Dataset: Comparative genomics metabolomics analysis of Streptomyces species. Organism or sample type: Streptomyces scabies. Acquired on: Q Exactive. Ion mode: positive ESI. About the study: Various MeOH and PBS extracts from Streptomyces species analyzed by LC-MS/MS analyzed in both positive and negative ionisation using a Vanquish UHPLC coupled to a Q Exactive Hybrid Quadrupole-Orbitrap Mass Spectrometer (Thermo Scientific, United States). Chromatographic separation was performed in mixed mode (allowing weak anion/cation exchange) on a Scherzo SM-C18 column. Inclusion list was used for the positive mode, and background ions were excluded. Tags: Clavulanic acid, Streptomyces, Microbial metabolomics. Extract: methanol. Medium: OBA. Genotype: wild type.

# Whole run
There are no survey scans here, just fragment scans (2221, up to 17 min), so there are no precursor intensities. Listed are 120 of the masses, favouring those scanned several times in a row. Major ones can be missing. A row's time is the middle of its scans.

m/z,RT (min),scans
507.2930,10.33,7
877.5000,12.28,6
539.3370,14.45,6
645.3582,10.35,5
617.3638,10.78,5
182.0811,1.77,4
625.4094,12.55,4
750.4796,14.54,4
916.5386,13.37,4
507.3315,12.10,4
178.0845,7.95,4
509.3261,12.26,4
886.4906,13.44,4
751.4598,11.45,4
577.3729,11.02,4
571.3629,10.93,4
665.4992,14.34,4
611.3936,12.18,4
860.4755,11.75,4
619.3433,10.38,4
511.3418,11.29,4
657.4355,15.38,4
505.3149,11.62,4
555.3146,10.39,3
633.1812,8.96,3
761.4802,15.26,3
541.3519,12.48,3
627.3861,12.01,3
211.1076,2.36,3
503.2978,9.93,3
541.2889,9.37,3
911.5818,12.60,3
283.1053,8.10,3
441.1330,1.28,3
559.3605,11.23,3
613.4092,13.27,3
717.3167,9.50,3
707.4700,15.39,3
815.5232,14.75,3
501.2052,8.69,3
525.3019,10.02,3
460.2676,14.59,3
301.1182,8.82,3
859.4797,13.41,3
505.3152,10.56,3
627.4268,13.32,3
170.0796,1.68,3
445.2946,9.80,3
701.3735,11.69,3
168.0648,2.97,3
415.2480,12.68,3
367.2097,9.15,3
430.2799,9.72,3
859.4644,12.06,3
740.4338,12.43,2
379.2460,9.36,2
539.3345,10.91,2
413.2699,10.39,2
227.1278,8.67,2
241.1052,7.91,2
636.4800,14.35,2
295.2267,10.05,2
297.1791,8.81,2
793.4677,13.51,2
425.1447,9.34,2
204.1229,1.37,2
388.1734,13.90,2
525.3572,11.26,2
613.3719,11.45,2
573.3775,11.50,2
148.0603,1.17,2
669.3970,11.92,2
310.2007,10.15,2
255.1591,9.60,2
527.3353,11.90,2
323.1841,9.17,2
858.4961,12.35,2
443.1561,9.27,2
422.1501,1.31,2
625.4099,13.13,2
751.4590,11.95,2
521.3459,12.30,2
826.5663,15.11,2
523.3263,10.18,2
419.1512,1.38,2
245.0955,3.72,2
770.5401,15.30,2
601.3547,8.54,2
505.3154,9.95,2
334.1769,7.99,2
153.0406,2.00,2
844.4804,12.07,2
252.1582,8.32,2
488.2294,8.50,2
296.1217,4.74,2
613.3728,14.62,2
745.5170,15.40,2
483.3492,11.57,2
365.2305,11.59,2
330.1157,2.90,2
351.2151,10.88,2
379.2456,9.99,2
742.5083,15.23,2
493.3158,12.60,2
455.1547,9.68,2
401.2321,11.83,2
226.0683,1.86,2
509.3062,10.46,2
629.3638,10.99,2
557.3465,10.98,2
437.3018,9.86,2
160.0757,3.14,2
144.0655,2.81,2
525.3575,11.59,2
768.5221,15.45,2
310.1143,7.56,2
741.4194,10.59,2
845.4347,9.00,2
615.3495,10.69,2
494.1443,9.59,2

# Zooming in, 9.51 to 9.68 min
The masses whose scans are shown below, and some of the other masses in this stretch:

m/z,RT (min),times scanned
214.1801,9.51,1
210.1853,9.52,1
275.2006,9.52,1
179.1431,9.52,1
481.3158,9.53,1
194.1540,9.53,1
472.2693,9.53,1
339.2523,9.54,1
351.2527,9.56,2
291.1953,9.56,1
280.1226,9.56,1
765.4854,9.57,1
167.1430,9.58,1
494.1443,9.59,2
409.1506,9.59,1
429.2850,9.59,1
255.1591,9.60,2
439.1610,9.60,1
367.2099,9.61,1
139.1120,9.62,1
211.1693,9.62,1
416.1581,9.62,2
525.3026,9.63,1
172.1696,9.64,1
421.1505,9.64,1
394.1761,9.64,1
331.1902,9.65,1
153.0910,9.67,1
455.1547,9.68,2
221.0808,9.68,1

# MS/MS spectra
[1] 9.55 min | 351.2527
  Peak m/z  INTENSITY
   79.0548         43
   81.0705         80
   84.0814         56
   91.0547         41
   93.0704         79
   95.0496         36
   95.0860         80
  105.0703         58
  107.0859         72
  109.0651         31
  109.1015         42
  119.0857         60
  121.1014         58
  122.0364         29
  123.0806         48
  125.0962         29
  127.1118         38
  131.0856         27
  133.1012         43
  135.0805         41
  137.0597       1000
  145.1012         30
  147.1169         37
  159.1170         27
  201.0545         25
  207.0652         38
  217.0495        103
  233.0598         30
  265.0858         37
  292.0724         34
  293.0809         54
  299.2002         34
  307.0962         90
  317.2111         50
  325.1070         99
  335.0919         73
Likely formula C21H34O4 ([M+H]+, ion C21H35O4+).
Peaks: 317.2111: C20H29O3+; 137.0597: C8H9O2+; 135.0805: C9H11O+; 133.1012: C10H13+; 123.0806: C8H11O+; 121.1014: C9H13+; 119.0857: C9H11+; 109.1015: C8H13+; 107.0859: C8H11+; 105.0703: C8H9+; 95.0860: C7H11+; 93.0704: C7H9+; 91.0547: C7H7+; 81.0705: C6H9+; 79.0548: C6H7+

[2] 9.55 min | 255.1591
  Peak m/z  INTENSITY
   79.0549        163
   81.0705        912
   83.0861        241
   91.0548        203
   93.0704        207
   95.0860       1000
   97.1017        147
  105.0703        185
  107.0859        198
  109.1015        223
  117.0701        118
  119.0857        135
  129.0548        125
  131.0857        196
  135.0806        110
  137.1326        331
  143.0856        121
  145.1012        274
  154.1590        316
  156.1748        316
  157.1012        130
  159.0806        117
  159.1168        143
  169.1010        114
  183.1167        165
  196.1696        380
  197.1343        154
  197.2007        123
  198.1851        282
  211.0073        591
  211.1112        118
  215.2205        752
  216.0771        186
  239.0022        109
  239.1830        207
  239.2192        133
Likely formula C14H22O4 ([M+H]+, ion C14H23O4+).
Peaks: 183.1167: C14H15+; 169.1010: C13H13+; 159.1168: C12H15+; 159.0806: C11H11O+; 157.1012: C12H13+; 145.1012: C11H13+; 143.0856: C11H11+; 137.1326: C10H17+ (C4H6O4 lost); 135.0806: C9H11O+ (C5H12O3 lost); 131.0857: C10H11+; 129.0548: C6H9O3+ (C8H14O lost); 119.0857: C9H11+ (C5H12O4 lost); 117.0701: C9H9+; 109.1015: C8H13+ (C6H10O4 lost); 107.0859: C8H11+ (C6H12O4 lost); 105.0703: C8H9+ (C6H14O4 lost); 97.1017: C7H13+ (C7H10O4 lost); 95.0860: C7H11+ (C7H12O4 lost); 93.0704: C7H9+ (C7H14O4 lost); 91.0548: C7H7+ (C7H16O4 lost); 83.0861: C6H11+ (C8H12O4 lost); 81.0705: C6H9+ (C8H14O4 lost); 79.0549: C6H7+ (C8H16O4 lost)

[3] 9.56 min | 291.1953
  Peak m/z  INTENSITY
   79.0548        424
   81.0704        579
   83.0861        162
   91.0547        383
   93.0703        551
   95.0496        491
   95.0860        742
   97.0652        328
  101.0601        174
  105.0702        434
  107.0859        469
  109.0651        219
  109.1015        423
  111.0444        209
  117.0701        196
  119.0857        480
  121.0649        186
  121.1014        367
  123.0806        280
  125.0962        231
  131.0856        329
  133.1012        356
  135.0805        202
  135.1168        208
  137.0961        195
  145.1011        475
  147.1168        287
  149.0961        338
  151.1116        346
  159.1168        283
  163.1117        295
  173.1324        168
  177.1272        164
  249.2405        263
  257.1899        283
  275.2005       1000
Ion formula C18H27O3+; adduct and structure open.
Peaks: 177.1272: C12H17O+ (C6H10O2 lost); 173.1324: C13H17+ (C5H10O3 lost); 163.1117: C11H15O+ (C7H12O2 lost); 159.1168: C12H15+ (C6H12O3 lost); 151.1116: C10H15O+ (C8H12O2 lost); 149.0961: C10H13O+ (C8H14O2 lost); 147.1168: C11H15+ (C7H12O3 lost); 145.1011: C11H13+ (C7H14O3 lost); 137.0961: C9H13O+ (C9H14O2 lost); 135.1168: C10H15+ (C8H12O3 lost); 135.0805: C9H11O+ (C9H16O2 lost); 133.1012: C10H13+ (C8H14O3 lost); 131.0856: C10H11+ (C8H16O3 lost); 125.0962: C8H13O+ (C10H14O2 lost); 123.0806: C8H11O+ (C10H16O2 lost); 121.1014: C9H13+ (C9H14O3 lost); 121.0649: C8H9O+ (C10H18O2 lost); 119.0857: C9H11+ (C9H16O3 lost); 117.0701: C9H9+ (C9H18O3 lost); 111.0444: C6H7O2+ (C12H20O lost); 109.1015: C8H13+ (C10H14O3 lost); 109.0651: C7H9O+ (C11H18O2 lost); 107.0859: C8H11+ (C10H16O3 lost); 105.0702: C8H9+ (C10H18O3 lost); 101.0601: C5H9O2+ (C13H18O lost); 97.0652: C6H9O+ (C12H18O2 lost); 95.0860: C7H11+ (C11H16O3 lost); 95.0496: C6H7O+ (C12H20O2 lost); 93.0703: C7H9+ (C11H18O3 lost); 91.0547: C7H7+; 83.0861: C6H11+; 81.0704: C6H9+; 79.0548: C6H7+

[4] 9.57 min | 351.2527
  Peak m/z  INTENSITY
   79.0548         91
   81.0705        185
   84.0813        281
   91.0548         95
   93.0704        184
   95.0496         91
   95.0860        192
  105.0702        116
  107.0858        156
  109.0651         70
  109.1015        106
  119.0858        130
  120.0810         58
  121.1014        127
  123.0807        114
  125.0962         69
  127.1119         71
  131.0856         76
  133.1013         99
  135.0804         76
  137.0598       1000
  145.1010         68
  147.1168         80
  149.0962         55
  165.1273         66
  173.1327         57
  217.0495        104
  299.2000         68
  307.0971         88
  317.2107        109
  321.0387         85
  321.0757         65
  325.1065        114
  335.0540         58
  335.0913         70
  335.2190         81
Fragments with one fitting formula: 173.1327 C13H17+, 165.1273 C11H17O+, 149.0962 C10H13O+, 147.1168 C11H15+, 145.1010 C11H13+, 135.0804 C9H11O+, 133.1013 C10H13+, 131.0856 C10H11+, 127.1119 C8H15O+, 125.0962 C8H13O+, 123.0807 C8H11O+, 121.1014 C9H13+, 120.0810 C8H10N+, 119.0858 C9H11+, 109.1015 C8H13+, 109.0651 C7H9O+, 107.0858 C8H11+, 105.0702 C8H9+, 95.0860 C7H11+, 95.0496 C6H7O+, 93.0704 C7H9+, 91.0548 C7H7+, 84.0813 C5H10N+, 81.0705 C6H9+, 79.0548 C6H7+. Formula: undetermined. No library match.

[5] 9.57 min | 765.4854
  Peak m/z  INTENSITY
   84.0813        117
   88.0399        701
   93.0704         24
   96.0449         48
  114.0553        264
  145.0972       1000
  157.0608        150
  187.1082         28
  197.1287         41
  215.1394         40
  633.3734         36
Fragments with one fitting formula: 157.0608 C6H9N2O3+, 145.0972 C6H13N2O2+, 114.0553 C5H8NO2+, 88.0399 C3H6NO2+, 84.0813 C5H10N+. Formula: undetermined. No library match.

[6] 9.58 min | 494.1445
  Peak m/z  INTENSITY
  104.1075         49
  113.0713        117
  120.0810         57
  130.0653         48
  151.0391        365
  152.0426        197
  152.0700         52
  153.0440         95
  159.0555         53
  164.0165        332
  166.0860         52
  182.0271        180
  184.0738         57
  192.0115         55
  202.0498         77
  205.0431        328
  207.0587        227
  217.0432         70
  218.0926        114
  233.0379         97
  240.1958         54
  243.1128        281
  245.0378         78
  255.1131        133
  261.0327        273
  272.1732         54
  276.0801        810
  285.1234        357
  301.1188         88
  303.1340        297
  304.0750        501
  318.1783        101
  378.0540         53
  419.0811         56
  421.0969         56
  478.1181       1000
Fragments with one fitting formula: 120.0810 C8H10N+, 113.0713 C5H9N2O+. Formula: undetermined. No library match.

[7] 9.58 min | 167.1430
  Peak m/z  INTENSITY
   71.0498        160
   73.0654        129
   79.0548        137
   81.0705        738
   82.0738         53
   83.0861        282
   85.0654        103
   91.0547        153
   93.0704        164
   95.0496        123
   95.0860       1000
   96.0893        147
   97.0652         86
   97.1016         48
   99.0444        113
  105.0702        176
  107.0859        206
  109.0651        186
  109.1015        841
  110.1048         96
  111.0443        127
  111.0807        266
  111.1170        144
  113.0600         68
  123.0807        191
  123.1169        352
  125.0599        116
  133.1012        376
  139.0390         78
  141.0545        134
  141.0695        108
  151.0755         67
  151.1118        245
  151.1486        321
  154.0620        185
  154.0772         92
Likely formula C11H18O ([M+H]+, ion C11H19O+).
Candidates for C11H18O [M+H]+, with the chance of each: 2-(4-methylcyclohex-3-en-1-yl)but-3-en-2-ol, C=CC(C)(O)C1CC=C(C)CC1: 0.19; 3-[(1S)-4-methylcyclohex-3-en-1-yl]but-2-en-1-ol, CC1=CCC(C(C)=CCO)CC1: 0.05; something else: 0.76
Peaks: 151.1118: C10H15O+ (CH4 lost); 133.1012: C10H13+; 123.1169: C9H15+ (C2H4O lost); 123.0807: C8H11O+ (C3H8 lost); 111.1170: C8H15+ (C3H4O lost); 111.0807: C7H11O+ (C4H8 lost); 109.1015: C8H13+ (C3H6O lost); 109.0651: C7H9O+ (C4H10 lost); 107.0859: C8H11+ (C3H8O lost); 105.0702: C8H9+; 97.1016: C7H13+ (C4H6O lost); 97.0652: C6H9O+ (C5H10 lost); 95.0860: C7H11+ (C4H8O lost); 95.0496: C6H7O+ (C5H12 lost); 93.0704: C7H9+ (C4H10O lost); 91.0547: C7H7+; 85.0654: C5H9O+ (C6H10 lost); 83.0861: C6H11+ (C5H8O lost); 81.0705: C6H9+ (C5H10O lost); 79.0548: C6H7+ (C5H12O lost); 73.0654: C4H9O+ (C7H10 lost); 71.0498: C4H7O+ (C7H12 lost)

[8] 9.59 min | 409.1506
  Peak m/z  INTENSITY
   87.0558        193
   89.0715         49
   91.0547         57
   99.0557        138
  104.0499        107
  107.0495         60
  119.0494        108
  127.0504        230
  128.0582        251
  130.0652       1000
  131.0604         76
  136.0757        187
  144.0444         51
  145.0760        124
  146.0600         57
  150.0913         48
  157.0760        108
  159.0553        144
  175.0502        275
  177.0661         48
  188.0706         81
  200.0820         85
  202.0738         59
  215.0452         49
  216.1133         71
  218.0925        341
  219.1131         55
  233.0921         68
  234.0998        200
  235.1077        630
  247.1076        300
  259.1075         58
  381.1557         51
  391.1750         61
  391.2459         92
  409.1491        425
Likely formula C21H20N4O5 ([M+H]+, ion C21H21N4O5+).
Candidates for C21H20N4O5 [M+H]+, with the chance of each: CN1C(=O)C(Cc2cccc(O)c2)NC(=O)C1Cc1c[nH]c2cccc([N+](=O)[O-])c12 (in silico): 0.09; CN1C(=O)C(Cc2ccc(O)cc2)NC(=O)C1Cc1c[nH]c2cccc([N+](=O)[O-])c12 (in silico): 0.08; something else: 0.83
Peaks: 409.1491: C21H21N4O5+ (precursor); 381.1557: C20H21N4O4+ (CO lost); 259.1075: C14H15N2O3+ (C7H6N2O2 lost); 247.1076: C13H15N2O3+ (C8H6N2O2 lost); 235.1077: C12H15N2O3+ (C9H6N2O2 lost); 234.0998: C12H14N2O3+•; 233.0921: C12H13N2O3+ (C9H8N2O2 lost); 219.1131: C12H15N2O2+ (C9H6N2O3 lost); 218.0925: C11H12N3O2+ (C10H9NO3 lost); 216.1133: C12H14N3O+ (C9H7NO4 lost); 215.0452: C11H7N2O3+ (C10H14N2O2 lost); 200.0820: C11H10N3O+; 188.0706: C11H10NO2+; 177.0661: C9H9N2O2+; 175.0502: C9H7N2O2+; 159.0553: C9H7N2O+; 157.0760: C10H9N2+; 150.0913: C9H12NO+; 146.0600: C9H8NO+; 145.0760: C9H9N2+; 144.0444: C9H6NO+; 136.0757: C8H10NO+; 131.0604: C8H7N2+; 130.0652: C9H8N+; 127.0504: C5H7N2O2+; 119.0494: C8H7O+; 107.0495: C7H7O+; 104.0499: C7H6N+; 99.0557: C4H7N2O+; 91.0547: C7H7+; 89.0715: C3H9N2O+; 87.0558: C3H7N2O+

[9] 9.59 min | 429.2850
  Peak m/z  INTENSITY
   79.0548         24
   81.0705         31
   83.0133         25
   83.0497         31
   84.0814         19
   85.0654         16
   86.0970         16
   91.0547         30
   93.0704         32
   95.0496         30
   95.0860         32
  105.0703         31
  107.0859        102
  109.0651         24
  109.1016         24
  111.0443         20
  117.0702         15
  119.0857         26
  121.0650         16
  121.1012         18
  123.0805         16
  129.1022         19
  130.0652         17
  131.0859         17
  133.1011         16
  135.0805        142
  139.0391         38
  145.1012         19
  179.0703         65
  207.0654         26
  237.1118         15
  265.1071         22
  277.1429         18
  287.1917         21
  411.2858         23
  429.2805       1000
Fragments with one fitting formula: 145.1012 C11H13+, 139.0391 C7H7O3+, 135.0805 C9H11O+, 133.1011 C10H13+, 131.0859 C10H11+, 130.0652 C9H8N+, 129.1022 C6H13N2O+, 123.0805 C8H11O+, 121.1012 C9H13+, 121.0650 C8H9O+, 119.0857 C9H11+, 117.0702 C9H9+, 111.0443 C6H7O2+, 109.1016 C8H13+, 109.0651 C7H9O+, 107.0859 C8H11+, 105.0703 C8H9+, 95.0860 C7H11+, 95.0496 C6H7O+, 93.0704 C7H9+, 91.0547 C7H7+, 86.0970 C5H12N+, 85.0654 C5H9O+, 84.0814 C5H10N+, 83.0497 C5H7O+, 83.0133 C4H3O2+, 81.0705 C6H9+, 79.0548 C6H7+. Formula: undetermined. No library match.

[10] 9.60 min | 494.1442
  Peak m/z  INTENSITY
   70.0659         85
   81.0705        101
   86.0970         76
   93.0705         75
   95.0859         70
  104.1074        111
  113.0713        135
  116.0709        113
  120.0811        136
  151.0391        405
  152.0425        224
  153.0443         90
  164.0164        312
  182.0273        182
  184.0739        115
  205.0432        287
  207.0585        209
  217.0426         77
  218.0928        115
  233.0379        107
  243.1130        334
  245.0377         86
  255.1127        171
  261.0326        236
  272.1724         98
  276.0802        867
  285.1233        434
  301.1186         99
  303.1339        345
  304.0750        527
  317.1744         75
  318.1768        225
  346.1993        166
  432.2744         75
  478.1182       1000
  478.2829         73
Fragments with one fitting formula: 120.0811 C8H10N+, 116.0709 C5H10NO2+, 113.0713 C5H9N2O+, 104.1074 C5H14NO+, 95.0859 C7H11+, 93.0705 C7H9+, 86.0970 C5H12N+. Formula: undetermined. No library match.

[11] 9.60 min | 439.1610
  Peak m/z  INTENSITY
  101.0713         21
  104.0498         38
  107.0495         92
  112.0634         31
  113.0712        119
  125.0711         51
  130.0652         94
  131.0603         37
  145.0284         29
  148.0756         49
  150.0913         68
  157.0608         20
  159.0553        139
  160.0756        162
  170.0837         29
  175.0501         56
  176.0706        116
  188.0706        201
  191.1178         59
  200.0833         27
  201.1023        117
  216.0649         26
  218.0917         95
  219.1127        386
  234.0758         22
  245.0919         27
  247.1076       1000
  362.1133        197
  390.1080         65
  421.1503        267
Tentatively O-thaxtomin A, CN1C(=O)C(O)(Cc2ccccc2O)N(C)C(=O)C1Cc1c[nH]c2cccc([N+](=O)[O-])c12 or a related isomer (C22H22N4O6, [M+H]+).
Peaks: 421.1503: C22H21N4O5+ (H2O lost); 390.1080: C21H16N3O5+; 362.1133: C20H16N3O4+ (C2H7NO2 lost); 247.1076: C13H15N2O3+ (C9H8N2O3 lost); 219.1127: C12H15N2O2+; 201.1023: C12H13N2O+; 191.1178: C11H15N2O+; 188.0706: C11H10NO2+; 176.0706: C10H10NO2+; 175.0501: C9H7N2O2+; 160.0756: C10H10NO+; 159.0553: C9H7N2O+; 150.0913: C9H12NO+; 148.0756: C9H10NO+; 130.0652: C9H8N+; 125.0711: C6H9N2O+; 113.0712: C5H9N2O+; 107.0495: C7H7O+

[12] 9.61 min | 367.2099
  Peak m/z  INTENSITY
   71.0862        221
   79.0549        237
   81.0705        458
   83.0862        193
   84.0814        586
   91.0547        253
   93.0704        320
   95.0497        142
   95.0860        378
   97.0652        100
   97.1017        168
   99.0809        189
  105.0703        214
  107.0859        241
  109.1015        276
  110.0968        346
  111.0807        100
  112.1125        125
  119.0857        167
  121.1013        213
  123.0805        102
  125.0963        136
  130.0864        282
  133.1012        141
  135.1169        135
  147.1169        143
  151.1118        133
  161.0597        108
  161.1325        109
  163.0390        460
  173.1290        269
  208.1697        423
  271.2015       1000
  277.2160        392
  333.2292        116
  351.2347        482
Fragments with one fitting formula: 173.1290 C8H17N2O2+, 161.1325 C12H17+, 151.1118 C10H15O+, 147.1169 C11H15+, 135.1169 C10H15+, 133.1012 C10H13+, 130.0864 C6H12NO2+, 125.0963 C8H13O+, 123.0805 C8H11O+, 121.1013 C9H13+, 119.0857 C9H11+, 112.1125 C7H14N+, 111.0807 C7H11O+, 110.0968 C7H12N+, 109.1015 C8H13+, 107.0859 C8H11+, 105.0703 C8H9+, 99.0809 C6H11O+, 97.1017 C7H13+, 97.0652 C6H9O+, 95.0860 C7H11+, 95.0497 C6H7O+, 93.0704 C7H9+, 91.0547 C7H7+, 84.0814 C5H10N+, 81.0705 C6H9+. Formula: undetermined. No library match.

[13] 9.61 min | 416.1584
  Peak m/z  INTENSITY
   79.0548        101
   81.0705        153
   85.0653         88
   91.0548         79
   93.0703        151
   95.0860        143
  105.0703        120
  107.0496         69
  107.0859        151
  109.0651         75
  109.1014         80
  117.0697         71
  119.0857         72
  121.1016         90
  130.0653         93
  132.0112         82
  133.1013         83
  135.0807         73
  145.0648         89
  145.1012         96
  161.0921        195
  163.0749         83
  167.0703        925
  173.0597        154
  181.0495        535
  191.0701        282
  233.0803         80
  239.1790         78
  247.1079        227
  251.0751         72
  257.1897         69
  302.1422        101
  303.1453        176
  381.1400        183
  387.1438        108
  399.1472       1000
Likely formula C22H23N3O4 ([M+Na]+, ion C22H23N3NaO4+). Another ion of the same compound would help confirm this.
Peaks: 302.1422: C20H18N2O+•; 247.1079: C13H15N2O3+ (C9H8NNaO lost); 233.0803: C13H13O4+ (C9H10N3Na lost); 191.0701: C11H11O3+; 181.0495: C9H9O4+; 173.0597: C11H9O2+; 167.0703: C9H11O3+; 163.0749: C10H11O2+; 161.0921: C6H13N2O3+; 145.1012: C11H13+; 145.0648: C10H9O+; 135.0807: C9H11O+; 133.1013: C10H13+; 130.0653: C9H8N+; 121.1016: C9H13+; 119.0857: C9H11+; 117.0697: C9H9+; 109.1014: C8H13+; 109.0651: C7H9O+; 107.0859: C8H11+; 107.0496: C7H7O+; 105.0703: C8H9+; 95.0860: C7H11+; 93.0703: C7H9+; 91.0548: C7H7+; 85.0653: C5H9O+; 81.0705: C6H9+; 79.0548: C6H7+

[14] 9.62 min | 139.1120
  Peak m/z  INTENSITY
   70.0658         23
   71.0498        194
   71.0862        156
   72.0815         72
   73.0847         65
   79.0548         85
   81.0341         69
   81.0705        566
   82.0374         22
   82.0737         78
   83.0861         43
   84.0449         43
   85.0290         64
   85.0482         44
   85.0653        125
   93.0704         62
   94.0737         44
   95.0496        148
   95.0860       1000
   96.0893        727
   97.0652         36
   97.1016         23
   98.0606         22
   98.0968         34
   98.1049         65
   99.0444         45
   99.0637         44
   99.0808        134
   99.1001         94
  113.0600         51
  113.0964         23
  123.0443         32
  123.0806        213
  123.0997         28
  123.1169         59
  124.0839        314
Ion formula C9H15O+; adduct and structure open.
Peaks: 123.0806: C8H11O+ (CH4 lost); 99.0808: C6H11O+ (C3H4 lost); 95.0860: C7H11+ (C2H4O lost); 95.0496: C6H7O+ (C3H8 lost); 93.0704: C7H9+ (C2H6O lost); 85.0653: C5H9O+ (C4H6 lost); 83.0861: C6H11+ (C3H4O lost); 81.0705: C6H9+ (C3H6O lost); 81.0341: C5H5O+ (C4H10 lost); 79.0548: C6H7+ (C3H8O lost); 71.0862: C5H11+ (C4H4O lost); 71.0498: C4H7O+ (C5H8 lost)

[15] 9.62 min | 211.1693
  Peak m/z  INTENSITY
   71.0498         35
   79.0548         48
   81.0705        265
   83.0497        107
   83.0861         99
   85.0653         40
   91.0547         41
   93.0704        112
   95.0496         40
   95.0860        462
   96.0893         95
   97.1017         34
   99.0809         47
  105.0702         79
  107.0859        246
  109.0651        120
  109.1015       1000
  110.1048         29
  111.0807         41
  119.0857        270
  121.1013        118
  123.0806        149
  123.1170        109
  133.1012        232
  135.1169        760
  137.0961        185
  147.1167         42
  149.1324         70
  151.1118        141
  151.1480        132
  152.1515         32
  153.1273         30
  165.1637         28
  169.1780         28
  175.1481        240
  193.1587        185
Ion formula C13H23O2+; adduct and structure open.
Peaks: 193.1587: C13H21O+ (H2O lost); 175.1481: C13H19+ (2 H2O lost); 151.1480: C11H19+ (C2H4O2 lost); 151.1118: C10H15O+ (C3H8O lost); 149.1324: C11H17+ (C2H6O2 lost); 147.1167: C11H15+; 137.0961: C9H13O+ (C4H10O lost); 135.1169: C10H15+ (C3H8O2 lost); 133.1012: C10H13+; 123.1170: C9H15+ (C4H8O2 lost); 123.0806: C8H11O+ (C5H12O lost); 121.1013: C9H13+ (C4H10O2 lost); 111.0807: C7H11O+ (C6H12O lost); 109.1015: C8H13+ (C5H10O2 lost); 109.0651: C7H9O+ (C6H14O lost); 107.0859: C8H11+ (C5H12O2 lost); 105.0702: C8H9+; 99.0809: C6H11O+ (C7H12O lost); 95.0860: C7H11+ (C6H12O2 lost); 93.0704: C7H9+ (C6H14O2 lost); 91.0547: C7H7+; 83.0861: C6H11+ (C7H12O2 lost); 83.0497: C5H7O+ (C8H16O lost); 81.0705: C6H9+ (C7H14O2 lost); 79.0548: C6H7+ (C7H16O2 lost)

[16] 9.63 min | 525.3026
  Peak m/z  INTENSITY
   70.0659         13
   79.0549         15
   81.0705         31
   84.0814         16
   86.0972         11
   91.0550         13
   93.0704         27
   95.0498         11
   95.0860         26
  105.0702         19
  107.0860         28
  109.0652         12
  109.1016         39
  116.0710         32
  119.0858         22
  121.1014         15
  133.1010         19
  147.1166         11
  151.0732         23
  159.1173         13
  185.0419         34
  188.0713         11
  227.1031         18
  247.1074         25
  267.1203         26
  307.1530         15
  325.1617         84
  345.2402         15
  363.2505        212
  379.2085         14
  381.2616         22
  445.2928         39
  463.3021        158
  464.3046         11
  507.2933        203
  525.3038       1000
Mass differences fit H2O to 507.2933, C6H10O5 to 363.2505. Fragments with one fitting formula: 159.1173 C12H15+, 147.1166 C11H15+, 133.1010 C10H13+, 121.1014 C9H13+, 119.0858 C9H11+, 116.0710 C5H10NO2+, 109.1016 C8H13+, 109.0652 C7H9O+, 107.0860 C8H11+, 105.0702 C8H9+, 95.0860 C7H11+, 93.0704 C7H9+, 81.0705 C6H9+. Formula: undetermined. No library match.

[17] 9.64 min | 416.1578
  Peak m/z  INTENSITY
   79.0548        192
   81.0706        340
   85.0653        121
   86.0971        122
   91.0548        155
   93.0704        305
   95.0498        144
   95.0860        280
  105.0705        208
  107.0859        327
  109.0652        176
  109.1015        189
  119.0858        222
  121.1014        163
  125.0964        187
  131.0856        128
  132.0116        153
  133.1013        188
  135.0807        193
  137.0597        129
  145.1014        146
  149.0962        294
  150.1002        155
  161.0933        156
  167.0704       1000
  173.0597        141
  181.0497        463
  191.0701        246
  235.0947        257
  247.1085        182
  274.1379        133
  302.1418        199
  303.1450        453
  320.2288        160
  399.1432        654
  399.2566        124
Likely formula C22H23N3O4 ([M+Na]+, ion C22H23N3NaO4+). Another ion of the same compound would help confirm this.
Peaks: 302.1418: C20H18N2O+•; 247.1085: C13H15N2O3+ (C9H8NNaO lost); 235.0947: C11H16NaO4+ (C11H7N3 lost); 191.0701: C11H11O3+; 181.0497: C9H9O4+; 173.0597: C11H9O2+; 167.0704: C9H11O3+; 150.1002: C6H13N3Na+; 149.0962: C10H13O+; 145.1014: C11H13+; 137.0597: C8H9O2+; 135.0807: C9H11O+; 133.1013: C10H13+; 131.0856: C10H11+; 125.0964: C8H13O+; 121.1014: C9H13+; 119.0858: C9H11+; 109.1015: C8H13+; 109.0652: C7H9O+; 107.0859: C8H11+; 105.0705: C8H9+; 95.0860: C7H11+; 95.0498: C6H7O+; 93.0704: C7H9+; 91.0548: C7H7+; 86.0971: C5H12N+; 85.0653: C5H9O+; 81.0706: C6H9+; 79.0548: C6H7+

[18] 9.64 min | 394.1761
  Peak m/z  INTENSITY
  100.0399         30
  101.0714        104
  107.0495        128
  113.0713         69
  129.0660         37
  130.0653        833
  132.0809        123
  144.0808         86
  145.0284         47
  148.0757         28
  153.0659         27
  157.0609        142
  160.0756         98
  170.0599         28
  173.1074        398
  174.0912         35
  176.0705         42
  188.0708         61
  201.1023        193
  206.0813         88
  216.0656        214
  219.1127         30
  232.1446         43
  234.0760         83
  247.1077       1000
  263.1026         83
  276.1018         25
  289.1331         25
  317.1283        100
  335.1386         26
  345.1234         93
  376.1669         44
Comes out with scan 13, and together they fit one molecule, C22H23N3O4, as [M+Na]+ there and [M+H]+ here. Tentatively p-Thaxtomin A, CN1C(=O)C(O)(Cc2cccc(O)c2)N(C)C(=O)C1Cc1c[nH]c2ccccc12 or a related isomer (C22H23N3O4, [M+H]+).
Candidates for C22H23N3O4 [M+H]+, with the chance of each: p-Thaxtomin A, CN1C(=O)C(O)(Cc2cccc(O)c2)N(C)C(=O)C1Cc1c[nH]c2ccccc12: 0.13; something else: 0.87
Peaks: 376.1669: C22H22N3O3+ (H2O lost); 345.1234: C21H17N2O3+; 317.1283: C20H17N2O2+ (C2H7NO2 lost); 263.1026: C13H15N2O4+ (C9H9N lost); 247.1077: C13H15N2O3+ (C9H9NO lost); 234.0760: C12H12NO4+ (C10H12N2 lost); 232.1446: C13H18N3O+ (C9H6O3 lost); 216.0656: C12H10NO3+ (C10H14N2O lost); 206.0813: C11H12NO3+ (C11H12N2O lost); 201.1023: C12H13N2O+ (C10H11NO3 lost); 188.0708: C11H10NO2+; 176.0705: C10H10NO2+; 173.1074: C11H13N2+; 160.0756: C10H10NO+; 157.0609: C6H9N2O3+; 145.0284: C9H5O2+; 144.0808: C10H10N+; 132.0809: C9H10N+; 130.0653: C9H8N+; 113.0713: C5H9N2O+; 107.0495: C7H7O+; 101.0714: C4H9N2O+

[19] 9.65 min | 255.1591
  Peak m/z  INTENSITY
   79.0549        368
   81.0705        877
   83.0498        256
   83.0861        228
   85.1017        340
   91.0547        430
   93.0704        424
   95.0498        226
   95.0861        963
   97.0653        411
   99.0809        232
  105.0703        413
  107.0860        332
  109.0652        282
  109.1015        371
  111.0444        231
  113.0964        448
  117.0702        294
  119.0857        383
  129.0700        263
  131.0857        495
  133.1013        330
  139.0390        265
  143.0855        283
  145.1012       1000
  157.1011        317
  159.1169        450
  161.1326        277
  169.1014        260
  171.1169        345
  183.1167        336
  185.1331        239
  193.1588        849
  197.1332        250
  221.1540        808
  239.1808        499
Ion formula C14H23O4+; adduct and structure open.
Peaks: 193.1588: C13H21O+ (CH2O3 lost); 183.1167: C14H15+; 171.1169: C13H15+; 169.1014: C13H13+; 161.1326: C12H17+ (C2H6O4 lost); 159.1169: C12H15+; 157.1011: C12H13+; 145.1012: C11H13+; 143.0855: C11H11+; 139.0390: C7H7O3+ (C7H16O lost); 133.1013: C10H13+ (C4H10O4 lost); 131.0857: C10H11+; 129.0700: C10H9+; 119.0857: C9H11+ (C5H12O4 lost); 117.0702: C9H9+; 113.0964: C7H13O+ (C7H10O3 lost); 111.0444: C6H7O2+ (C8H16O2 lost); 109.1015: C8H13+ (C6H10O4 lost); 109.0652: C7H9O+ (C7H14O3 lost); 107.0860: C8H11+ (C6H12O4 lost); 105.0703: C8H9+ (C6H14O4 lost); 99.0809: C6H11O+ (C8H12O3 lost); 97.0653: C6H9O+ (C8H14O3 lost); 95.0861: C7H11+ (C7H12O4 lost); 95.0498: C6H7O+ (C8H16O3 lost); 93.0704: C7H9+ (C7H14O4 lost); 91.0547: C7H7+ (C7H16O4 lost); 85.1017: C6H13+ (C8H10O4 lost); 83.0861: C6H11+ (C8H12O4 lost); 83.0498: C5H7O+ (C9H16O3 lost); 81.0705: C6H9+ (C8H14O4 lost); 79.0549: C6H7+ (C8H16O4 lost)

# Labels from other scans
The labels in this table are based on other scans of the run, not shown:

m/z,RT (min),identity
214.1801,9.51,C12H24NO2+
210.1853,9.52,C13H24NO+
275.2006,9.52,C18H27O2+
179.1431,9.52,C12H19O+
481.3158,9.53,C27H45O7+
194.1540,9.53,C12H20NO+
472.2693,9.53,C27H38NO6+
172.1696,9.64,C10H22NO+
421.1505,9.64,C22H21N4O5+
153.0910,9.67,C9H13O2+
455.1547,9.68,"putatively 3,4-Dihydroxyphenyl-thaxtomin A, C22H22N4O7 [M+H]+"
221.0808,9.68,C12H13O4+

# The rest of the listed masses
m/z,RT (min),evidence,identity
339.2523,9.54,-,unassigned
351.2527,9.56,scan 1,probably C21H34O4 [M+H]+
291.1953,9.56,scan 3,C18H27O3+
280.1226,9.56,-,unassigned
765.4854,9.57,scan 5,unassigned
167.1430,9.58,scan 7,probably C11H18O [M+H]+
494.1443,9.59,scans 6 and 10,unassigned
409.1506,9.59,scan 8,probably C21H20N4O5 [M+H]+
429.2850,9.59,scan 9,unassigned
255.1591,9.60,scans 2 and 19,probably C14H22O4 [M+H]+
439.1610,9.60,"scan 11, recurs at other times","tentatively O-thaxtomin A or an isomer, C22H22N4O6 [M+H]+ (perhaps background, or a peak's tail)"
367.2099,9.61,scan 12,unassigned
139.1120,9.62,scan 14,C9H15O+
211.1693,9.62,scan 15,C13H23O2+
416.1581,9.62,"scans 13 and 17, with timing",probably [M+Na]+ of the molecule that gives 394.1761 (tentatively p-Thaxtomin A or an isomer)
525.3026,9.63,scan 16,unassigned
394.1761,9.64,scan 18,"tentatively p-Thaxtomin A or an isomer, C22H23N3O4 [M+H]+"
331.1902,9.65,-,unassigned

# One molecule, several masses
- At 9.64 min, 2 masses probably come from one molecule, tentatively p-Thaxtomin A or an isomer (C22H23N3O4): 394.1761 [M+H]+ and 416.1581 [M+Na]+.